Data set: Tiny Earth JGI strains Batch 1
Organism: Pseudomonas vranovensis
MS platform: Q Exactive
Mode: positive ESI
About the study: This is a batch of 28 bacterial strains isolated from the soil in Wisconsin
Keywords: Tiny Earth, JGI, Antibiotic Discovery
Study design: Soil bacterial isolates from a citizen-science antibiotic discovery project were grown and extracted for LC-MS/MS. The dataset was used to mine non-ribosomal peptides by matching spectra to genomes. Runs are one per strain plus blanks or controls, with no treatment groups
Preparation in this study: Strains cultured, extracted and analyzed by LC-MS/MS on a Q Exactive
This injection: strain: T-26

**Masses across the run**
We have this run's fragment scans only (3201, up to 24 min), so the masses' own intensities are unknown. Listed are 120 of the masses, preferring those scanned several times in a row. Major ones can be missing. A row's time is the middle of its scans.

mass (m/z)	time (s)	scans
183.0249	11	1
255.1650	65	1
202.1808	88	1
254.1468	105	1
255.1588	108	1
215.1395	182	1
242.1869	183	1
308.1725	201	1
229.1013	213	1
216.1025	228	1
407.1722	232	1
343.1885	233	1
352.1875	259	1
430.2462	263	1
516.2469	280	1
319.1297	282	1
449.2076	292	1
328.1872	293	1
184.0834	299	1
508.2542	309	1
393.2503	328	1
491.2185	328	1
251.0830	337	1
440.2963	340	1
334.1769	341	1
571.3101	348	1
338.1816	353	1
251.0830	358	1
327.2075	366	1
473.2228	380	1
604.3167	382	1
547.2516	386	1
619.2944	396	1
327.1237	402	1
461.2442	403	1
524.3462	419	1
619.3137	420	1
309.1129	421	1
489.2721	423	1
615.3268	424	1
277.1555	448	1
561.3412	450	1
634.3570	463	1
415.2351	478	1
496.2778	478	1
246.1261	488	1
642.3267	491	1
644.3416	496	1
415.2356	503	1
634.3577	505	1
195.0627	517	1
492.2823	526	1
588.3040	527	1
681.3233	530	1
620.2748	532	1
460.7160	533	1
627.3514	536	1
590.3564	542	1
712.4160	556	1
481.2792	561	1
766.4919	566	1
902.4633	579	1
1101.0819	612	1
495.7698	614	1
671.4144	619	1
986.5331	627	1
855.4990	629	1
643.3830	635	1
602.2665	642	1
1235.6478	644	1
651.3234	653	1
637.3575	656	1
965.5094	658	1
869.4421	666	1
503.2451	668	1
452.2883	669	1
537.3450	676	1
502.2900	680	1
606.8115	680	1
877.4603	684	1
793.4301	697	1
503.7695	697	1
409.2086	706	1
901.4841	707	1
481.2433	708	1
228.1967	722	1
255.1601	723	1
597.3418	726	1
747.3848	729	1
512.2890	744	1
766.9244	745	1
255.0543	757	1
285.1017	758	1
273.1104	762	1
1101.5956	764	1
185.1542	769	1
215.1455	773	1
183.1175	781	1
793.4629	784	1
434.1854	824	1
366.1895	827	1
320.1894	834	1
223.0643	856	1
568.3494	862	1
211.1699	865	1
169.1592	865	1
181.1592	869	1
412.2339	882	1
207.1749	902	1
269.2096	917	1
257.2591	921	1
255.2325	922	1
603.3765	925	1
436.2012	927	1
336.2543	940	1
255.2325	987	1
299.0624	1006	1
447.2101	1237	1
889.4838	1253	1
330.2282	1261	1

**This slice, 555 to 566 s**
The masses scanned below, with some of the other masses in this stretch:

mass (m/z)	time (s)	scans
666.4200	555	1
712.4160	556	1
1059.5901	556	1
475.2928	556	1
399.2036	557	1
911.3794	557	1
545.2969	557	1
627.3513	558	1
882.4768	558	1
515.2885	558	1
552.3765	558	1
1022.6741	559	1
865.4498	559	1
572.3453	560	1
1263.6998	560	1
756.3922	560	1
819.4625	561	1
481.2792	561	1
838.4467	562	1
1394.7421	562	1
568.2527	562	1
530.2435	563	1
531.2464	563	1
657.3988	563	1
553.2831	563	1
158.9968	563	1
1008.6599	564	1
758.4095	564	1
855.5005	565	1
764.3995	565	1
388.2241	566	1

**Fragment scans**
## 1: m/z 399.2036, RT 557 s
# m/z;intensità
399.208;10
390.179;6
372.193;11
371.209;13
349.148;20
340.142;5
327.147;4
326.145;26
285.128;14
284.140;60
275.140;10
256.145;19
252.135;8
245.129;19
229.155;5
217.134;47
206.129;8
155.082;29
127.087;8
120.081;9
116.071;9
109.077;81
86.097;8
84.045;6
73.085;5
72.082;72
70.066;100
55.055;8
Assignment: C21H27N4O4+; most likely C21H26N4O4 as [M+H]+. No structure assigned. A better scan would help confirm this. (p = 0.72)

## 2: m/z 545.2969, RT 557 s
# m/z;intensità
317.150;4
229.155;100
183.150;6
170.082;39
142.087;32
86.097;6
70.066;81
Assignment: C28H41N4O7+; most likely C28H40N4O7 as [M+H]+. No structure assigned. (p = 0.98).
Possible structures for C28H40N4O7 [M+H]+ (probability):
- CCC(C)C(NC(=O)C1CCCN1C(=O)C(Cc1ccccc1)NC(=O)C1CCCN1C(=O)C(C)O)C(=O)O (in silico), p=7%
- CC(C)CC(NC(=O)C1CCCN1C(=O)C(Cc1ccccc1)NC(=O)C1CCCN1C(=O)C(C)O)C(=O)O (in silico), p=3%
- something else, p=90%

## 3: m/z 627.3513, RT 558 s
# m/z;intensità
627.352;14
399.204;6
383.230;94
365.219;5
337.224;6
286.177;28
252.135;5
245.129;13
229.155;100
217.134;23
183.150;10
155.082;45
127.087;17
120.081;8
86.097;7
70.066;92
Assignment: Tentatively Isoleucine, L-prolyl-phenylalanyl-prolylglycyl-prolyl-, CCC(C)C(NC(=O)C1CCCN1C(=O)CNC(=O)C1CCCN1C(=O)C(Cc1ccccc1)NC(=O)C1CCCN1)C(=O)O or a related isomer (C32H46N6O7, [M+H]+). (p = 0.54) Class: Polypeptides.

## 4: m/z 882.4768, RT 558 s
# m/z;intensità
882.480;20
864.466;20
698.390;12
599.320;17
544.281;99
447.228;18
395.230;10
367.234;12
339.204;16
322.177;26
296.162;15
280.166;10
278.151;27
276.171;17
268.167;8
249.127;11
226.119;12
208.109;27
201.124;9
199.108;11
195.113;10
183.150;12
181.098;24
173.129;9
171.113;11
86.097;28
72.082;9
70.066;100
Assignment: Ion formula probably C40H68N9O11S+. Another ion of the same compound would help confirm this. (p = 0.72)

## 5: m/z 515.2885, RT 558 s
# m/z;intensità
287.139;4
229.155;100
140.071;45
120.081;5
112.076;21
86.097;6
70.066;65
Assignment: C27H39N4O6+; most likely C27H38N4O6 as [M+H]+. No structure assigned. (p = 0.93)

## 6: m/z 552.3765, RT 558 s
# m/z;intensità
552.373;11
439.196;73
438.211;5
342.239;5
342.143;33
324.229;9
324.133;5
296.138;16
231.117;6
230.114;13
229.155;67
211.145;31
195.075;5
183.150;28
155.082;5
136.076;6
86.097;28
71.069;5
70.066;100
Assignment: C28H50N5O6+; most likely C28H49N5O6 as [M+H]+. No structure assigned. (p = 0.98). Class: Carboxylic acids and derivatives.
Possible structures for C28H49N5O6 [M+H]+ (probability):
- CCC(C)C(N)C(=O)N1CCCC1C(=O)NC(C(=O)N1CCCC1C(=O)NC(C(=O)O)C(C)CC)C(C)CC (in silico), p=16%
- CC(C)CC(N)C(=O)N1CCCC1C(=O)NC(CC(C)C)C(=O)N1CCCC1C(=O)NC(CC(C)C)C(=O)O, p=8%
- something else, p=76%

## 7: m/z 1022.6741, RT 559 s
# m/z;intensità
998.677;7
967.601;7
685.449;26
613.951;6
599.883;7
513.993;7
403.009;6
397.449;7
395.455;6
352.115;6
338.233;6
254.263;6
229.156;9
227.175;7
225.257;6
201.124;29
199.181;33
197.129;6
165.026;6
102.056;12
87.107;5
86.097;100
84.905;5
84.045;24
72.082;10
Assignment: [M+H]+ of C52H91N7O13; probably Surfactin B, CC(C)CCCCCCCCC1CC(=O)NC(CCC(=O)O)C(=O)NC(CC(C)C)C(=O)NC(CC(C)C)C(=O)NC(C(C)C)C(=O)NC(CC(=O)O)C(=O)NC(CC(C)C)C(=O)NC(CC(C)C)C(=O)O1 or a near isomer. (p = 0.78). Class: Peptidomimetics. A better scan would help confirm this.
Possible structures for C52H91N7O13 [M+H]+ (probability):
- Surfactin B, CC(C)CCCCCCCCC1CC(=O)NC(CCC(=O)O)C(=O)NC(CC(C)C)C(=O)NC(CC(C)C)C(=O)NC(C(C)C)C(=O)NC(CC(=O)O)C(=O)NC(CC(C)C)C(=O)NC(CC(C)C)C(=O)O1, p=7%
- CCC(C)C1NC(=O)C(CC(C)C)NC(=O)C(CC(=O)O)NC(=O)C(C(C)C)NC(=O)C(CC(C)C)NC(=O)C(CC(C)C)NC(=O)C(CCC(=O)O)NC(=O)CC(CCCCCCCCC(C)C)OC1=O, p=5%
- Surfactin, CCCCCCCCCCCC1CC(=O)NC(CCC(=O)O)C(=O)NC(CC(C)C)C(=O)NC(CC(C)C)C(=O)NC(C(C)C)C(=O)NC(CC(=O)O)C(=O)NC(CC(C)C)C(=O)NC(CC(C)C)C(=O)O1, p=3%
- something else, p=85%

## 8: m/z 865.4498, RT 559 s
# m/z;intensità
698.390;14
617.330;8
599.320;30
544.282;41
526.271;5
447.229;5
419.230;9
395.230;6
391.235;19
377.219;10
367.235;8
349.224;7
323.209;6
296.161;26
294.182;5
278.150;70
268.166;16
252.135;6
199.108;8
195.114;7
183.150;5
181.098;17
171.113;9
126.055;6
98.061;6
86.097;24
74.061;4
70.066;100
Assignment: Ion formula probably C40H65N8O11S+. (p = 0.77)

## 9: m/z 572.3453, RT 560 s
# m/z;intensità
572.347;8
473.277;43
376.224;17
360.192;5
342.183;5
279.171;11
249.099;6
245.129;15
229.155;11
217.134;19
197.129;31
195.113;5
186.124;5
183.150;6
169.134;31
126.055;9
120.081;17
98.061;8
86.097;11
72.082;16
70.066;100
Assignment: Tentatively CC(C)CC(NC(=O)C(Cc1ccccc1)NC(=O)C1CCCN1C(=O)C1CCCN1C(=O)C(N)C(C)C)C(=O)O or a related isomer (C30H45N5O6, [M+H]+). (p = 0.50) Class: Polypeptides.

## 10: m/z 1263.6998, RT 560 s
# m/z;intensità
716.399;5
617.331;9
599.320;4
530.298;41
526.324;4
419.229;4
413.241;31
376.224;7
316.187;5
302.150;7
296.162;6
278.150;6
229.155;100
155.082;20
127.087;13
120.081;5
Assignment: By mass alone: 155.082 C7H11N2O2+, 127.087 C6H11N2O+.

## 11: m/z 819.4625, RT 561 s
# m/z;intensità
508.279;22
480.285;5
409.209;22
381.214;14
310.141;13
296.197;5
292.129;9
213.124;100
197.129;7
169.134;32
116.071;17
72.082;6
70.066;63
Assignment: By mass alone: 169.134 C9H17N2O+, 116.071 C5H10NO2+.

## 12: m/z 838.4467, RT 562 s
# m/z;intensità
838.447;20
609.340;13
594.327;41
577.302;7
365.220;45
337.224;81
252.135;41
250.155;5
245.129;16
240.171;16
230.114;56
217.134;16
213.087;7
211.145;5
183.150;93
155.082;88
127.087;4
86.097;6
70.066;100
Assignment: Tentatively CCC(C)C(NC(=O)C1CCCN1C(=O)CNC(=O)C1CCCN1C(=O)C(Cc1ccccc1)NC(=O)C1CCCN1)C(=O)N1CCCC1C(=O)NC(CC(N)=O)C(=O)O or a related isomer (C41H59N9O10, [M+H]+). (p = 0.51). Class: Peptidomimetics.
Possible structures for C41H59N9O10 [M+H]+ (probability):
- CCC(C)C(NC(=O)C1CCCN1C(=O)CNC(=O)C1CCCN1C(=O)C(Cc1ccccc1)NC(=O)C1CCCN1)C(=O)N1CCCC1C(=O)NC(CC(N)=O)C(=O)O, p=42%
- CC(C)CC(NC(=O)C1CCCN1C(=O)CNC(=O)C1CCCN1C(=O)C(Cc1ccccc1)NC(=O)C1CCCN1)C(=O)N1CCCC1C(=O)NC(CC(N)=O)C(=O)O (in silico), p=3%
- something else, p=55%

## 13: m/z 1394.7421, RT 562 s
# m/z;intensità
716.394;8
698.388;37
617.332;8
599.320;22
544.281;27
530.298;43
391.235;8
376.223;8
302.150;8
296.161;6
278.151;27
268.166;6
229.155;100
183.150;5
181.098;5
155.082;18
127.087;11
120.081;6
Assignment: By mass alone: 155.082 C7H11N2O2+, 127.087 C6H11N2O+, 120.081 C8H10N+.

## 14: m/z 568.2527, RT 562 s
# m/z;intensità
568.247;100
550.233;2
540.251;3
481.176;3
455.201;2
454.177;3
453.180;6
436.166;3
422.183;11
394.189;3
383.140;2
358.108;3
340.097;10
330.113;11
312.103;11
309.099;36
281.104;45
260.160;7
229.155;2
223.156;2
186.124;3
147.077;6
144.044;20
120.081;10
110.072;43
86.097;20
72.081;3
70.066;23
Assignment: Formula candidates: C27H42N3O6S2+, score 0.16. By mass alone: 147.077 C5H11N2O3+, 120.081 C8H10N+, 110.072 C5H8N3+, 86.097 C5H12N+, 72.081 C4H10N+.

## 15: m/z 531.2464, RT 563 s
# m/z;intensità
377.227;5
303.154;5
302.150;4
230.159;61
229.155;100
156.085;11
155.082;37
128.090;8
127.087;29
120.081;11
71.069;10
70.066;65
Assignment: By mass alone: 155.082 C7H11N2O2+, 127.087 C6H11N2O+, 120.081 C8H10N+.

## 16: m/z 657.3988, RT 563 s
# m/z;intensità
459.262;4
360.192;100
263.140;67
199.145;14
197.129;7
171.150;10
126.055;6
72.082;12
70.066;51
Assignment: Tentatively CC(C)C(N)C(=O)NC(C(=O)NC(C(=O)N1CCCC1C(=O)N1CCCC1C(=O)NC(Cc1ccccc1)C(=O)O)C(C)C)C(C)C or a related isomer (C34H52N6O7, [M+H]+). (p = 0.68) Class: Polypeptides.

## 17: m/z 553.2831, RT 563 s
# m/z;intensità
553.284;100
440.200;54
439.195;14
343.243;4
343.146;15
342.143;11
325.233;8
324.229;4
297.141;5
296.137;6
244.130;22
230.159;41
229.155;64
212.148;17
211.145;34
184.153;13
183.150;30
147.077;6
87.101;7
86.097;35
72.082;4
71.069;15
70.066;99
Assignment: By mass alone: 147.077 C5H11N2O3+, 86.097 C5H12N+.

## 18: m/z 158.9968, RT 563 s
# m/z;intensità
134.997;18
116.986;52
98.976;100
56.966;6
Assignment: Likely inorganic or metal-containing ion. (p = 0.80)

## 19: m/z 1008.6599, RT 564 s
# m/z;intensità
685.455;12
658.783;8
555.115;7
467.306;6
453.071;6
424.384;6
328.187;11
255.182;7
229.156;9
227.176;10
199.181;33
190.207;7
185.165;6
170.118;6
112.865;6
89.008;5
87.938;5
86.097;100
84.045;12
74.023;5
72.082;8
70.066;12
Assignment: C51H90N7O13+; most likely C51H89N7O13 as [M+H]+. No structure assigned. (p = 0.82). Class: Peptidomimetics.
Possible structures for C51H89N7O13 [M+H]+ (probability):
- Surfactin A, CC(C)CCCCCCCC1CC(=O)NC(CCC(=O)O)C(=O)NC(CC(C)C)C(=O)NC(CC(C)C)C(=O)NC(C(C)C)C(=O)NC(CC(=O)O)C(=O)NC(CC(C)C)C(=O)NC(CC(C)C)C(=O)O1, p=26%
- Gageostatin C, CCC(C)CC(C)CCCC=CC(=O)NC(CCC(=O)O)C(=O)NC(CC(C)C)C(=O)NC(CC(C)C)C(=O)NC(C(=O)NC(CC(=O)O)C(=O)NC(CC(C)C)C(=O)NC(CC(C)C)C(=O)O)C(C)C, p=7%
- CCC(C)CCCCCCC1CC(=O)NC(CCC(=O)O)C(=O)NC(CC(C)C)C(=O)NC(CC(C)C)C(=O)NC(C(C)C)C(=O)NC(CC(=O)O)C(=O)NC(CC(C)C)C(=O)NC(CC(C)C)C(=O)O1, p=5%
- CCCCCCCCCCCCC1OC(=O)C(CC(C)C)NC(=O)C(CC(C)C)NC(=O)C(CC(=O)O)NC(=O)C(C(C)C)NC(=O)C(CC(C)C)NC(=O)C(C(C)C)NC(=O)C(CCC(=O)O)NC1=O, p=4%
- CCC(C)C1NC(=O)C(CC(C)C)NC(=O)C(CC(=O)O)NC(=O)C(C(C)C)NC(=O)C(CC(C)C)NC(=O)C(CC(C)C)NC(=O)C(CCC(=O)O)NC(=O)CC(CCCCCCCC(C)C)OC1=O, p=4%
- something else, p=54%

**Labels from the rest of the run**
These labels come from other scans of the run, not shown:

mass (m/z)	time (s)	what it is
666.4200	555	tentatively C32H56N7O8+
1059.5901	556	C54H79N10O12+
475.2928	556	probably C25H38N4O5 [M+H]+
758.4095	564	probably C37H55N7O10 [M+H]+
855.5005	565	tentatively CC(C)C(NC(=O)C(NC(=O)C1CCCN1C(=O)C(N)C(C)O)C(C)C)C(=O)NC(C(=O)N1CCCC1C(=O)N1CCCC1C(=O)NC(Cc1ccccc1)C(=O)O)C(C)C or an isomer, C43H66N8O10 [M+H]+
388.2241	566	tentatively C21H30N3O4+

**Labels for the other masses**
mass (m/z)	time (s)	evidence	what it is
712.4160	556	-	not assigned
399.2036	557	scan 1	probably C21H26N4O4 [M+H]+
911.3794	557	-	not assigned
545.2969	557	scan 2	probably C28H40N4O7 [M+H]+
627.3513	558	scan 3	tentatively Isoleucine, L-prolyl-phenylalanyl-prolylglycyl-prolyl- or an isomer, C32H46N6O7 [M+H]+
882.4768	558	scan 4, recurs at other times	tentatively C40H68N9O11S+ (perhaps background, or a peak's tail)
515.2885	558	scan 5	probably C27H38N4O6 [M+H]+
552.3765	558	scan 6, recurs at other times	probably C28H49N5O6 [M+H]+ (perhaps background, or a peak's tail)
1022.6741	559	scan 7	likely Surfactin B or an isomer, C52H91N7O13 [M+H]+
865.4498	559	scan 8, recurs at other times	tentatively C40H65N8O11S+ (perhaps background, or a peak's tail)
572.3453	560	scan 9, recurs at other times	tentatively CC(C)CC(NC(=O)C(Cc1ccccc1)NC(=O)C1CCCN1C(=O)C1CCCN1C(=O)C(N)C(C)C)C(=O)O or an isomer, C30H45N5O6 [M+H]+ (perhaps background, or a peak's tail)
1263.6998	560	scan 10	not assigned
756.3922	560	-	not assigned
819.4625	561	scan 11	not assigned
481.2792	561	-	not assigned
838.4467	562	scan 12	tentatively CCC(C)C(NC(=O)C1CCCN1C(=O)CNC(=O)C1CCCN1C(=O)C(Cc1ccccc1)NC(=O)C1CCCN1)C(=O)N1CCCC1C(=O)NC(CC(N)=O)C(=O)O or an isomer, C41H59N9O10 [M+H]+
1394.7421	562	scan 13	not assigned
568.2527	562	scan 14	not assigned
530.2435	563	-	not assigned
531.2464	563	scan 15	not assigned
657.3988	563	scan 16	tentatively CC(C)C(N)C(=O)NC(C(=O)NC(C(=O)N1CCCC1C(=O)N1CCCC1C(=O)NC(Cc1ccccc1)C(=O)O)C(C)C)C(C)C or an isomer, C34H52N6O7 [M+H]+
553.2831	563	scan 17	not assigned
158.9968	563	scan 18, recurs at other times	probably an inorganic or metal-containing ion (perhaps background, or a peak's tail)
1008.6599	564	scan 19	probably C51H89N7O13 [M+H]+
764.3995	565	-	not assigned